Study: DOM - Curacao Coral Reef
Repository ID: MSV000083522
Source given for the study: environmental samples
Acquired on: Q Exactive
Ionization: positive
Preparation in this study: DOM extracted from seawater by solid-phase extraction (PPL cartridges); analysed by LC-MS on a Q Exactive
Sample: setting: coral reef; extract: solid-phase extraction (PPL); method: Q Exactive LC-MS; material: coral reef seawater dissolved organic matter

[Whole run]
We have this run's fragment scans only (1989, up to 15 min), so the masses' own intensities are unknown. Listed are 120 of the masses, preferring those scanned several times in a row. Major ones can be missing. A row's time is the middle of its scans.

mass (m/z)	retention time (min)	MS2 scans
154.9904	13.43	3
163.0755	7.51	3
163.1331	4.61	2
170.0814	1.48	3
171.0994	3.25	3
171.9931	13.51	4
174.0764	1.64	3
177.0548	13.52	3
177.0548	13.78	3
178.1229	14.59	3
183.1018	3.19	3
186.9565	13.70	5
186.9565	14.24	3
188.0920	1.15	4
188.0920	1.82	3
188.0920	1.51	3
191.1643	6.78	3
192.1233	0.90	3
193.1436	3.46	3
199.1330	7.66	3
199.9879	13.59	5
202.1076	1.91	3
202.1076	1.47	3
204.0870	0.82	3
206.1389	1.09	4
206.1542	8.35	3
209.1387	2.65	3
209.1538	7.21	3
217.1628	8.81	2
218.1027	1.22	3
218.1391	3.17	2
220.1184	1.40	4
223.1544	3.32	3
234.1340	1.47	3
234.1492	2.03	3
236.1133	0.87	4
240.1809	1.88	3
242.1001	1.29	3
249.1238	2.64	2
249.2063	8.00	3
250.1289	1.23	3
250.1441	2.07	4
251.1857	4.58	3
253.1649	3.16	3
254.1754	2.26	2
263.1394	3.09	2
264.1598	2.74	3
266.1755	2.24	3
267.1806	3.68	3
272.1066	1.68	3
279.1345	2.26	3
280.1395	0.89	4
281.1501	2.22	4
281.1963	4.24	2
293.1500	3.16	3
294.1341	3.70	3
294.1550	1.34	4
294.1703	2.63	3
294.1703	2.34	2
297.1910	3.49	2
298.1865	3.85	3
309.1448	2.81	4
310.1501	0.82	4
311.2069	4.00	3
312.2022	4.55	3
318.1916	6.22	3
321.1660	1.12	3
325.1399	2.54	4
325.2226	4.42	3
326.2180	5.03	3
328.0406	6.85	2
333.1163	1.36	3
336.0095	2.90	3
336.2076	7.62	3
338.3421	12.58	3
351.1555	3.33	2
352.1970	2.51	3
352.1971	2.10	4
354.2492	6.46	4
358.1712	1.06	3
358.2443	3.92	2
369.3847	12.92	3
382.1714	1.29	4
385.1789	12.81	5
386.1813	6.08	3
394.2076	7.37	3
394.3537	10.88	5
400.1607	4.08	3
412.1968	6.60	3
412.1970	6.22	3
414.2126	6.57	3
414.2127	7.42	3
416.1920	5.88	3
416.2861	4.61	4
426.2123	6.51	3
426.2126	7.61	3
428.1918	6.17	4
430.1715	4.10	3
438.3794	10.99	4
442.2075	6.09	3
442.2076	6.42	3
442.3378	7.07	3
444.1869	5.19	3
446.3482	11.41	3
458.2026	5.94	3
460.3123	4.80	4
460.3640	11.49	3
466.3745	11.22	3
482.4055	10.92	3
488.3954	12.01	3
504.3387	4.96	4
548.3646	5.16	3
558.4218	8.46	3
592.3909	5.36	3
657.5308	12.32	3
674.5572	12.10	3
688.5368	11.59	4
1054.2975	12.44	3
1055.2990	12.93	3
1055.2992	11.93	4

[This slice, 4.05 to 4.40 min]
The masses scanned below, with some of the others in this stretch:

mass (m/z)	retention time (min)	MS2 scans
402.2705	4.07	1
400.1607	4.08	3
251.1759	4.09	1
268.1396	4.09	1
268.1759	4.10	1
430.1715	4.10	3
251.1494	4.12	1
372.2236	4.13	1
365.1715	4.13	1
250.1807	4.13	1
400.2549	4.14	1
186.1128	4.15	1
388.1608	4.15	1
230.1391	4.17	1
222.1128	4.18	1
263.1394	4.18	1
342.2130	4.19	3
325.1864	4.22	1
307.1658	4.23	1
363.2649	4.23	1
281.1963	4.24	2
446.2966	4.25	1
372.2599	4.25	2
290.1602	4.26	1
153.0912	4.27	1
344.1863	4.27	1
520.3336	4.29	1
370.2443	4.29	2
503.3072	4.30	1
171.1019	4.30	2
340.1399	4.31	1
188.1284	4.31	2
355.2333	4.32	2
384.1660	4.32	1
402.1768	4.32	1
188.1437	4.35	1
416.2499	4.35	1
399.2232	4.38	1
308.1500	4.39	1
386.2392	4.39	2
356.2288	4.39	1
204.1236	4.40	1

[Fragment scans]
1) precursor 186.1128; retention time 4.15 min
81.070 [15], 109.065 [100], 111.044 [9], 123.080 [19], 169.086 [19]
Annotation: Composition C9H16NO3+; not identified further. (p = 1.00)

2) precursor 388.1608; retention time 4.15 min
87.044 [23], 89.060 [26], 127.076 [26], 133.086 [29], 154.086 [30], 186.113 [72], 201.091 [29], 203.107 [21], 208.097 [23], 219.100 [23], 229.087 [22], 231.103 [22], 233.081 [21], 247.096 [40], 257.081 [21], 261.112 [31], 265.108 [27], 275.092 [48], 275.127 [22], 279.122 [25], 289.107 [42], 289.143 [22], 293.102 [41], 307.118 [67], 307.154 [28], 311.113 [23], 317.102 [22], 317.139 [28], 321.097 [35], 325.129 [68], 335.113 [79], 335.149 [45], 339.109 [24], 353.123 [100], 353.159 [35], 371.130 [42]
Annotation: Composition C17H26NO9+; not identified further. (p = 1.00) Likely class: Prenol lipids.

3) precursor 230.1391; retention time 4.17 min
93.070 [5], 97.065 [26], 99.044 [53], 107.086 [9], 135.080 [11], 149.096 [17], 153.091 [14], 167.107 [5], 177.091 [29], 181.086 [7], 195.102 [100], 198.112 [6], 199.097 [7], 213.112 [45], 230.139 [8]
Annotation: Composition C11H20NO4+; not identified further. (p = 1.00) Likely class: Lactones.

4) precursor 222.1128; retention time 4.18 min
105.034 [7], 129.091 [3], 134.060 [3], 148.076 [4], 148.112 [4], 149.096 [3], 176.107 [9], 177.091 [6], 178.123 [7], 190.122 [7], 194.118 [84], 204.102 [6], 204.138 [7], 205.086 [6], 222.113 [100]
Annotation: Composition C12H16NO3+; not identified further. (p = 1.00)

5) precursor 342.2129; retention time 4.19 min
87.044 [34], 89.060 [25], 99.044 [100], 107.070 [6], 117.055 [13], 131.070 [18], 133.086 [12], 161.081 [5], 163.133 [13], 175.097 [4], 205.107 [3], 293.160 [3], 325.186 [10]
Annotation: C14H32NO8+; most likely C14H28O8 as [M+NH4]+. No structure assigned. (p = 0.99).
Chance of each structure for C14H28O8 [M+NH4]+:
  COC(=O)CCOCCOCCOCCOCCOCCO (23%)
  other (77%)

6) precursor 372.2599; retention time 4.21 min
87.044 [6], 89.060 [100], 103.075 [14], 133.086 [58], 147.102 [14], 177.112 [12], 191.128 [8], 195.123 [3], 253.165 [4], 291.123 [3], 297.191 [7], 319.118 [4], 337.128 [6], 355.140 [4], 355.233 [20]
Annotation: C16H38NO8+; most likely C16H34O8 as [M+NH4]+. No structure assigned. (p = 0.99) Likely class: Organooxygen compounds.

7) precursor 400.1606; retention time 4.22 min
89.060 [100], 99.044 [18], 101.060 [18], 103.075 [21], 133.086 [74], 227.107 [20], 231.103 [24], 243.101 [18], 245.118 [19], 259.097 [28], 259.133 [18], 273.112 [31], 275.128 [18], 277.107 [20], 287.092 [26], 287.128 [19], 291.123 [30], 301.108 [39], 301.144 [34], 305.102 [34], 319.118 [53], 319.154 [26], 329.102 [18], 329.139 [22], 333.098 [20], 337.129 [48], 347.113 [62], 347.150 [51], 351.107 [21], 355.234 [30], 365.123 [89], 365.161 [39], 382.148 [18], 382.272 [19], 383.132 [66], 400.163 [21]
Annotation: C18H26NO9+; most likely C18H22O9 as [M+NH4]+. No structure assigned. (p = 0.95)

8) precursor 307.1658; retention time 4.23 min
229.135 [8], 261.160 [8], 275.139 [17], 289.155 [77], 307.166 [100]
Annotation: Composition C16H23N2O4+; not identified further. (p = 1.00)

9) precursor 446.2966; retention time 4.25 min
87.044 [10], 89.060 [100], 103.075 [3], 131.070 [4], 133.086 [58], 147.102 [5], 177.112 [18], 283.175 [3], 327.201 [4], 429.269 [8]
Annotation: C19H44NO10+; most likely C19H40O10 as [M+NH4]+. No structure assigned. (p = 0.99). Likely class: Organooxygen compounds.
Chance of each structure for C19H40O10 [M+NH4]+:
  CC(O)COCCOCCOCCOCCOCCOCCOCCOCCO (27%)
  CC(CO)OCCOCCOCCOCCOCCOCCOCCOCCO (in silico) (9%)
  nonaethylene glycol monomethyl ether, COCCOCCOCCOCCOCCOCCOCCOCCOCCO (7%)
  OCCCOCCOCCOCCOCCOCCOCCOCCOCCO (in silico) (4%)
  other (53%)

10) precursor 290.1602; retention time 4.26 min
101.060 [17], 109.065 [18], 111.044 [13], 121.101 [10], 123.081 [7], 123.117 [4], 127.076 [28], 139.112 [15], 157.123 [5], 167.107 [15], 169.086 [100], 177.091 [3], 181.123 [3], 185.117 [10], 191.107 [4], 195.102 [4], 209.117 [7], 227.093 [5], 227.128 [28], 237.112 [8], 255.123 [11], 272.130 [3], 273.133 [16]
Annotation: Composition C13H24NO6+; not identified further. (p = 0.99)

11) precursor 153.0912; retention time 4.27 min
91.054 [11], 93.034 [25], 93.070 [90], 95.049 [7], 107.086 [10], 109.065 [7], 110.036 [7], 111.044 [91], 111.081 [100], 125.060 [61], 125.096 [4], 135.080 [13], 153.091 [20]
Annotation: Composition C9H13O2+; not identified further. (p = 1.00)

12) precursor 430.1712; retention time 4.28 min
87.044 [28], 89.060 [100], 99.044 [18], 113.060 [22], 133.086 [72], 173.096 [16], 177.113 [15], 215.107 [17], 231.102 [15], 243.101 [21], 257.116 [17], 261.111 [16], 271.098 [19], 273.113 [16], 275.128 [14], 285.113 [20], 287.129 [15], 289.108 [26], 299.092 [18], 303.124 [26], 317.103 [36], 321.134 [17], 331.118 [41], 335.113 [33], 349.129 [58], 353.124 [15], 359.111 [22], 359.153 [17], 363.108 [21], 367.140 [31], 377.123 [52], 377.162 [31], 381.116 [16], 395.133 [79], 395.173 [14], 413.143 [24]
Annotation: C19H28NO10+; most likely C19H24O10 as [M+NH4]+. No structure assigned. (p = 0.97)

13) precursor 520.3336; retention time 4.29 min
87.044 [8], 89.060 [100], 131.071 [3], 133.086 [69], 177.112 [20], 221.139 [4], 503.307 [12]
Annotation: Putatively undecaethylene glycol (C22H46O12, [M+NH4]+): OCCOCCOCCOCCOCCOCCOCCOCCOCCOCCOCCO. Class: Organooxygen compounds.

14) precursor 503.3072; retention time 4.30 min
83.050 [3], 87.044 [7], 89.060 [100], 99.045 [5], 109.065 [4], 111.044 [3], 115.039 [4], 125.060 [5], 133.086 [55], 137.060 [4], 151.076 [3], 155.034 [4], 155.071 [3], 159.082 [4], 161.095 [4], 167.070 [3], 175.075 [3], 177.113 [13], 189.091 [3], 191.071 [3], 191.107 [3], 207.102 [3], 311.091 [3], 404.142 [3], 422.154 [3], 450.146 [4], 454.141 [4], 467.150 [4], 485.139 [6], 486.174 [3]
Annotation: Comes out with scan 13, and the two masses fit one molecule, C22H46O12, as [M+NH4]+ there and [M+H]+ here. Likely undecaethylene glycol, OCCOCCOCCOCCOCCOCCOCCOCCOCCOCCOCCO (C22H46O12, [M+H]+). (p = 0.90). Likely class: Organooxygen compounds. A better scan would help confirm this.
Chance of each structure for C22H46O12 [M+H]+:
  undecaethylene glycol, OCCOCCOCCOCCOCCOCCOCCOCCOCCOCCOCCO (90%)
  other (10%)

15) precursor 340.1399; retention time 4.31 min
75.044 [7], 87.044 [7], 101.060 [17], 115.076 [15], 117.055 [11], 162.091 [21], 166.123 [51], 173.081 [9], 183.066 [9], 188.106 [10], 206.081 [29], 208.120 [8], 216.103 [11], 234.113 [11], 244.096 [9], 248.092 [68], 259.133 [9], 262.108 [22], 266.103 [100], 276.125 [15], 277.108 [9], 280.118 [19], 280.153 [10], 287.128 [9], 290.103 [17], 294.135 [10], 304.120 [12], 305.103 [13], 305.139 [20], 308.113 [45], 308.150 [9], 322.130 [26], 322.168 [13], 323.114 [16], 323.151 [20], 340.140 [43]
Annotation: C16H22NO7+; most likely C16H21NO7 as [M+H]+. No structure assigned. (p = 0.76)

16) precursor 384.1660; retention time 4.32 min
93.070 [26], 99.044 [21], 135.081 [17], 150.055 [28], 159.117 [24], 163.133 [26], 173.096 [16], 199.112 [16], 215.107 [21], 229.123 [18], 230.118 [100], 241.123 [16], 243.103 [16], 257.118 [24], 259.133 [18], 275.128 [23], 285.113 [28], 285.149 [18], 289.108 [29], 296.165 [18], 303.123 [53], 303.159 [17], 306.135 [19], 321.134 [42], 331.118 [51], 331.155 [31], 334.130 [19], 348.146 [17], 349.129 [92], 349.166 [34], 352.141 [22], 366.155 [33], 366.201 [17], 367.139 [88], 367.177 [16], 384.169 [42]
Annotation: Composition C18H26NO8+; not identified further. (p = 1.00)

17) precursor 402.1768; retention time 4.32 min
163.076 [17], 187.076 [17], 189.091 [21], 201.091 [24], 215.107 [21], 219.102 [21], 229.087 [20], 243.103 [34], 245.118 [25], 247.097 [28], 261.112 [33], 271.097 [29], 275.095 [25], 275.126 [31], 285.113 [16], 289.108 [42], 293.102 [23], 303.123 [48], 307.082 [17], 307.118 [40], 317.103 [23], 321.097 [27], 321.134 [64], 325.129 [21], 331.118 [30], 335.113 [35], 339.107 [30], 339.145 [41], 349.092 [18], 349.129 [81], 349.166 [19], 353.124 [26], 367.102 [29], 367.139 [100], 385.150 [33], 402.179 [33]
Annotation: C18H28NO9+; most likely C18H24O9 as [M+NH4]+. No structure assigned. (p = 0.98)

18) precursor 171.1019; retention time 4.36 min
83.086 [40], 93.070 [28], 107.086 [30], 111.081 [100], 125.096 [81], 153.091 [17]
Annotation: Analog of 3-phenyllactic acid (O=C(O)C(O)Cc1ccccc1); mass difference +4.0313, +H4. 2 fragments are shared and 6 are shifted. Likely C9H14O3, observed as [M+H]+. Likely change: four more hydrogens. The scaffold is a hypothesis.

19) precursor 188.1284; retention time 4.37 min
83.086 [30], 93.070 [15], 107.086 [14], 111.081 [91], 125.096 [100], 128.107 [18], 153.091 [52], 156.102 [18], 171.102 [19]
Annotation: Appears at about the same time as scan 18, and together they fit one molecule, C9H14O3, as [M+H]+ there and [M+NH4]+ here. So this ion is probably C9H18NO3+.

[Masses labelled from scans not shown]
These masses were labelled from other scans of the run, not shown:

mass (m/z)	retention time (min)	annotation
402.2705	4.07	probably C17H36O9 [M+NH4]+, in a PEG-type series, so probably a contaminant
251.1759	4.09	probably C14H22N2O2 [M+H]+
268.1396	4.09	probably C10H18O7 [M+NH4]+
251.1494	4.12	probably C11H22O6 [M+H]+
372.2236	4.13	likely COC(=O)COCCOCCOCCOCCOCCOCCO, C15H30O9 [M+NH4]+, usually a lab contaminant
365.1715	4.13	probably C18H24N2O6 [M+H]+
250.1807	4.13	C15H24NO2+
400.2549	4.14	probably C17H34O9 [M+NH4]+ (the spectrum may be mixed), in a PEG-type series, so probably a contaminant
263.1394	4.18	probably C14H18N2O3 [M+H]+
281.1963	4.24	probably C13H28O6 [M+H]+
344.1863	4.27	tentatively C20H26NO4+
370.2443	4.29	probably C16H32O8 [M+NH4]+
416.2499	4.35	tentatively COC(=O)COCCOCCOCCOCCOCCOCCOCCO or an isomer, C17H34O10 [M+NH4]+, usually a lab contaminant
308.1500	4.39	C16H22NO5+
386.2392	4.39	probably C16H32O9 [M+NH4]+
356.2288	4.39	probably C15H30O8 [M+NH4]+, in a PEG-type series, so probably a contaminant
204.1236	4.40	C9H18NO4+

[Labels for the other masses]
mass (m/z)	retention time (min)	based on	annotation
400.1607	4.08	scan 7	probably C18H22O9 [M+NH4]+
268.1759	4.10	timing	probably [M+NH4]+ of the molecule that gives 251.1494 (C11H22O6)
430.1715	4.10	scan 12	probably C19H24O10 [M+NH4]+
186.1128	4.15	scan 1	C9H16NO3+
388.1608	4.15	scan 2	C17H26NO9+
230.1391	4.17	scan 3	C11H20NO4+
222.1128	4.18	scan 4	C12H16NO3+
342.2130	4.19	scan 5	probably C14H28O8 [M+NH4]+
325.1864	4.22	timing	probably [M+H]+ of the molecule that gives 342.2130 (C14H28O8)
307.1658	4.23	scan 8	C16H23N2O4+
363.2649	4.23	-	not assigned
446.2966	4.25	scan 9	probably C19H40O10 [M+NH4]+, in a PEG-type series, so probably a contaminant
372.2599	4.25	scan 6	probably C16H34O8 [M+NH4]+, in a PEG-type series, so probably a contaminant
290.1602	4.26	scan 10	C13H24NO6+
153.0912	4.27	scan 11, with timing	probably [M+H-H2O]+ of the molecule that gives 171.1019 (C9H14O3)
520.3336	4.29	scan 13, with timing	probably [M+NH4]+ of the molecule that gives 503.3072 (likely undecaethylene glycol), usually a lab contaminant
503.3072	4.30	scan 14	likely undecaethylene glycol, C22H46O12 [M+H]+, usually a lab contaminant
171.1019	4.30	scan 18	probably C9H14O3 [M+H]+
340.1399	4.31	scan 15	probably C16H21NO7 [M+H]+
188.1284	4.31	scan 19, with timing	probably [M+NH4]+ of the molecule that gives 171.1019 (C9H14O3)
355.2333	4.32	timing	probably [M+H]+ of the molecule that gives 372.2599 (C16H34O8), in a PEG-type series, so probably a contaminant
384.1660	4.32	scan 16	C18H26NO8+
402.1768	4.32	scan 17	probably C18H24O9 [M+NH4]+
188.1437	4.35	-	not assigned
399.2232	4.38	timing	probably [M+H]+ of the molecule that gives 416.2499 (tentatively COC(=O)COCCOCCOCCOCCOCCOCCOCCO or an isomer), usually a lab contaminant

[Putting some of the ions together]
- At 4.12 min, 2 masses probably come from one molecule, C11H22O6: 251.1494 [M+H]+ and 268.1759 [M+NH4]+.
- At 4.19 min, 2 masses probably come from one molecule, C14H28O8: 342.2130 [M+NH4]+ and 325.1864 [M+H]+.
- At 4.25 min, 2 masses probably come from one molecule, C16H34O8, in a PEG-type series, so probably a contaminant: 372.2599 [M+NH4]+ and 355.2333 [M+H]+.
- At 4.30 min, 2 masses probably come from one molecule, likely undecaethylene glycol (C22H46O12), usually a lab contaminant: 503.3072 [M+H]+ and 520.3336 [M+NH4]+.
- At 4.30 min, 3 masses probably come from one molecule, C9H14O3: 171.1019 [M+H]+, 188.1284 [M+NH4]+ and 153.0912 [M+H-H2O]+.
- At 4.35 min, 2 masses probably come from one molecule, tentatively COC(=O)COCCOCCOCCOCCOCCOCCOCCO or an isomer (C17H34O10), usually a lab contaminant: 416.2499 [M+NH4]+ and 399.2232 [M+H]+.